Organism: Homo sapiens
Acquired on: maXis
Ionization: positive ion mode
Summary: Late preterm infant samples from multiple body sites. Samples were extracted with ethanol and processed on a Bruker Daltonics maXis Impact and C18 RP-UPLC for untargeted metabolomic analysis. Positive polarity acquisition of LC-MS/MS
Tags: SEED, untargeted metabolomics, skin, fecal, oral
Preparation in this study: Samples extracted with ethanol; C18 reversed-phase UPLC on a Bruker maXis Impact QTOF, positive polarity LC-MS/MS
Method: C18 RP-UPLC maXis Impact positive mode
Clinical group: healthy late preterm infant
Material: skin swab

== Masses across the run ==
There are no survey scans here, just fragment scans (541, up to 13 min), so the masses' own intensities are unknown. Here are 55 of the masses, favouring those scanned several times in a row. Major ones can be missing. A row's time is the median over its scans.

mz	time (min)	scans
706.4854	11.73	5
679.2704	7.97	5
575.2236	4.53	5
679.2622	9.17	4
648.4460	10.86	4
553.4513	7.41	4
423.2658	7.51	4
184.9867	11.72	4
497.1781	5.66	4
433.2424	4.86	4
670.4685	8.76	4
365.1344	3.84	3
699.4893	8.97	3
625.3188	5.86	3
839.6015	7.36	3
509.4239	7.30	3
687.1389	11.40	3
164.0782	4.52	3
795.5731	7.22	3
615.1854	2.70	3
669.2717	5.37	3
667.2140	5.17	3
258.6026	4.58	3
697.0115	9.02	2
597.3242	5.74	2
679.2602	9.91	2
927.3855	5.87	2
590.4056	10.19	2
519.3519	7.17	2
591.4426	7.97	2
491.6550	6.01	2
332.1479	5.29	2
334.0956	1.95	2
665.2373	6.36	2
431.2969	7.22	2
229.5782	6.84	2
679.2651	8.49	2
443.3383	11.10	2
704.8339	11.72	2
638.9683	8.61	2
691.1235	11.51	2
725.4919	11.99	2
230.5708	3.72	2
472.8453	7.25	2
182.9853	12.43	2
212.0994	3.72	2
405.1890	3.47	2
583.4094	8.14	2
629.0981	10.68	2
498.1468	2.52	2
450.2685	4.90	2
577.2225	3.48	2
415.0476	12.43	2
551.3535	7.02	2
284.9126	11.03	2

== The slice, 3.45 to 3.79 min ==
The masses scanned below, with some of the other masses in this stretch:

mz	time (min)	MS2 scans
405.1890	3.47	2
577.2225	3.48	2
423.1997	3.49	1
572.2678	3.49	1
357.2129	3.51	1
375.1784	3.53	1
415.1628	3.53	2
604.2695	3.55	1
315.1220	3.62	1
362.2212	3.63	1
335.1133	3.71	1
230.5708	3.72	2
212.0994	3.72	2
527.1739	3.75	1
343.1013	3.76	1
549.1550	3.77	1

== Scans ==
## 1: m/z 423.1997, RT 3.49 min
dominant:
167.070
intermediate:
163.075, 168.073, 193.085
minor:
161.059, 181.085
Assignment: Tentatively 5,5'-Dimethoxysecoisolariciresinol, COc1cc(CC(CO)C(CO)Cc2cc(OC)c(O)c(OC)c2)cc(OC)c1O (C22H30O8, [M+H]+).
Peak assignments:
- 161.059: C10H9O2+
- 163.075: C10H11O2+
- 167.070: C9H11O3+
- 181.085: C10H13O3+
- 193.085: C11H13O3+
Possible structures for C22H30O8 [M+H]+ (probability):
- 5,5'-Dimethoxysecoisolariciresinol, COc1cc(CC(CO)C(CO)Cc2cc(OC)c(O)c(OC)c2)cc(OC)c1O (0.55)
- COc1cc(CC(O)C(O)CC(O)CCc2cc(OC)c(O)c(OC)c2)ccc1O (0.04)
- something else (0.41)

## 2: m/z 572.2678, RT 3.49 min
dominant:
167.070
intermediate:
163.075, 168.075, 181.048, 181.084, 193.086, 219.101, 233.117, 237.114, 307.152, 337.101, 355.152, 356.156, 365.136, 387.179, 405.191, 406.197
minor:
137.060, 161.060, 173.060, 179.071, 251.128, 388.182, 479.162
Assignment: [M+NH4]+ of C27H38O12; a weak lead is Ssioriside, COc1cc(CC(CO)C(COC2OCC(O)C(O)C2O)Cc2cc(OC)c(O)c(OC)c2)cc(OC)c1O or something close to it.
Peak assignments:
- 137.060: C8H9O2+
- 161.060: C10H9O2+
- 163.075: C10H11O2+
- 167.070: C9H11O3+
- 173.060: C11H9O2+
- 179.071: C10H11O3+
- 181.048: C9H9O4+
- 193.086: C11H13O3+
- 219.101: C13H15O3+
- 233.117: C14H17O3+
- 237.114: C13H17O4+
- 251.128: C14H19O4+
- 405.191: C22H29O7+

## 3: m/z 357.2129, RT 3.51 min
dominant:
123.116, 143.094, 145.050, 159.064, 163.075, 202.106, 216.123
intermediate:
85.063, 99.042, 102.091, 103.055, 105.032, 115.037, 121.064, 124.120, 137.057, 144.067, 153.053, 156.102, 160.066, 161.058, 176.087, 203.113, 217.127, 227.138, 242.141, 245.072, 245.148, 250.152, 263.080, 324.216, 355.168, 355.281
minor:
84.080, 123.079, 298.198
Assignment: Likely magnesium adduct ion: MgC17H34N2O2Cl+.

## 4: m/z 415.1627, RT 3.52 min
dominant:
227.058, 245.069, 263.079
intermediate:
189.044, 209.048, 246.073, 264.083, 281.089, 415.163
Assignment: Tentative composition C19H27O10+. May be an in-source fragment.
Peak assignments:
- 227.058: C10H11O6+
- 263.079: C10H15O8+
- 281.089: C10H17O9+
- 415.163: C19H27O10+ precursor

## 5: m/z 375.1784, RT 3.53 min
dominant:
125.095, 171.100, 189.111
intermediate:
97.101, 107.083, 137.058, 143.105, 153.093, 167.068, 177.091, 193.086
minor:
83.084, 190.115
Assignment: Small ions: 97.101 C7H13+.

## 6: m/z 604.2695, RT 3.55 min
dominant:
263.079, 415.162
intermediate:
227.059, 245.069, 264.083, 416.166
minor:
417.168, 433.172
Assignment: Ion C30H39N5NaO7+, likely [M+Na]+ of C30H39N5O7; structure open. Another ion of the same compound would help confirm this.

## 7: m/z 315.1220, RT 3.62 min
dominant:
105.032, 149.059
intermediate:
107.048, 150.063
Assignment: [M+H]+ of C18H18O5, probably Diethylene glycol dibenzoate, O=C(OCCOCCOC(=O)c1ccccc1)c1ccccc1. This scan alone may not settle the call.
Peak assignments:
- 105.032: C7H5O+ benzoyl
- 107.048: C7H7O+ (*C(=O)c1ccccc1)
- 149.059: C9H9O2+ (*CCOC(=O)c1ccccc1)
Possible structures for C18H18O5 [M+H]+ (probability):
- Diethylene glycol dibenzoate, O=C(OCCOCCOC(=O)c1ccccc1)c1ccccc1 (0.77)
- something else (0.23)

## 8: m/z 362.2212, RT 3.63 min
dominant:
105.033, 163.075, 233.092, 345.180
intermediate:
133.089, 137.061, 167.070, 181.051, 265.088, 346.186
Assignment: Tentative formulas, best first: C17H32NO7+, score 0.13.

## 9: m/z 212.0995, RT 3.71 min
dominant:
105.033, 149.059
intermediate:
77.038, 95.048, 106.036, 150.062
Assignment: [M+H]+ of C11H14O4, probably 2-(2-Hydroxyethoxy)ethyl benzoate, O=C(OCCOCCO)c1ccccc1. What was isolated is the M+1 isotope of that ion.

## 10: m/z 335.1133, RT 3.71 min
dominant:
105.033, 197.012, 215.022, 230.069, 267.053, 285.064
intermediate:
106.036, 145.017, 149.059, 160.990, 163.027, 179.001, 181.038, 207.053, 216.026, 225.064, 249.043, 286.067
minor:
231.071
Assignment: Likely metal adduct ion.

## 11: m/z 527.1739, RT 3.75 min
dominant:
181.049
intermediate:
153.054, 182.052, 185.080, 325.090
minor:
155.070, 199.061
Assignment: [M+H]+ of C24H30O13; a weak lead is COc1cc(C(=O)OCC2OC(Oc3cc(OC)c(OC)c(OC)c3)C(O)C(O)C2O)cc(OC)c1O or something close to it. Likely class: Tannins.
Peak assignments:
- 153.054: C8H9O3+
- 155.070: C8H11O3+
- 181.049: C9H9O4+
- 185.080: C9H13O4+
- 199.061: C9H11O5+
- 325.090: C15H17O8+
Possible structures for C24H30O13 [M+H]+ (probability):
- COc1cc(C(=O)OCC2OC(Oc3cc(OC)c(OC)c(OC)c3)C(O)C(O)C2O)cc(OC)c1O (0.12)
- COc1cc(OC)c(OC2OC(COC(=O)c3cc(OC)c(O)c(OC)c3)C(O)C(O)C2O)c(OC)c1 (in silico) (0.04)
- something else (0.84)

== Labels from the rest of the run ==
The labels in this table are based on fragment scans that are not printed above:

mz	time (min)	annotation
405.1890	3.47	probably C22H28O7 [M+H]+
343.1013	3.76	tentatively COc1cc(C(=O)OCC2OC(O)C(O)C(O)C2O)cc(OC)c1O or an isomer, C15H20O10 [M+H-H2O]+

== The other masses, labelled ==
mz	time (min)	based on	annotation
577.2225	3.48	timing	probably [M+Na]+ of the molecule that gives 572.2678 (tentatively Ssioriside or an isomer)
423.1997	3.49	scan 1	tentatively 5,5'-Dimethoxysecoisolariciresinol, C22H30O8 [M+H]+
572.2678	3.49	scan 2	tentatively Ssioriside or an isomer, C27H38O12 [M+NH4]+
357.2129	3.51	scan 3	probably a magnesium adduct ion
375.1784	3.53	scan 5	unassigned
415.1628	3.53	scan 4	tentatively C19H27O10+
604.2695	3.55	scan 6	probably C30H39N5O7 [M+Na]+
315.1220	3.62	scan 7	likely Diethylene glycol dibenzoate, C18H18O5 [M+H]+, usually a lab contaminant
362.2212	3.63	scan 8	unassigned
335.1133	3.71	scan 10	probably a metal adduct ion
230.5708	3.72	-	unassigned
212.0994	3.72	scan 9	perhaps an isotope peak of C11H15O4+
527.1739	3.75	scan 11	tentatively COc1cc(C(=O)OCC2OC(Oc3cc(OC)c(OC)c(OC)c3)C(O)C(O)C2O)cc(OC)c1O or an isomer, C24H30O13 [M+H]+
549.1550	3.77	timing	probably [M+Na]+ of the molecule that gives 527.1739 (C24H30O13)

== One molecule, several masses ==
- At 3.49 min, 2 masses probably come from one molecule, tentatively Ssioriside or an isomer (C27H38O12): 572.2678 [M+NH4]+ and 577.2225 [M+Na]+.
- At 3.75 min, 2 masses probably come from one molecule, tentatively COc1cc(C(=O)OCC2OC(Oc3cc(OC)c(OC)c(OC)c3)C(O)C(O)C2O)cc(OC)c1O or an isomer (C24H30O13): 527.1739 [M+H]+ and 549.1550 [M+Na]+.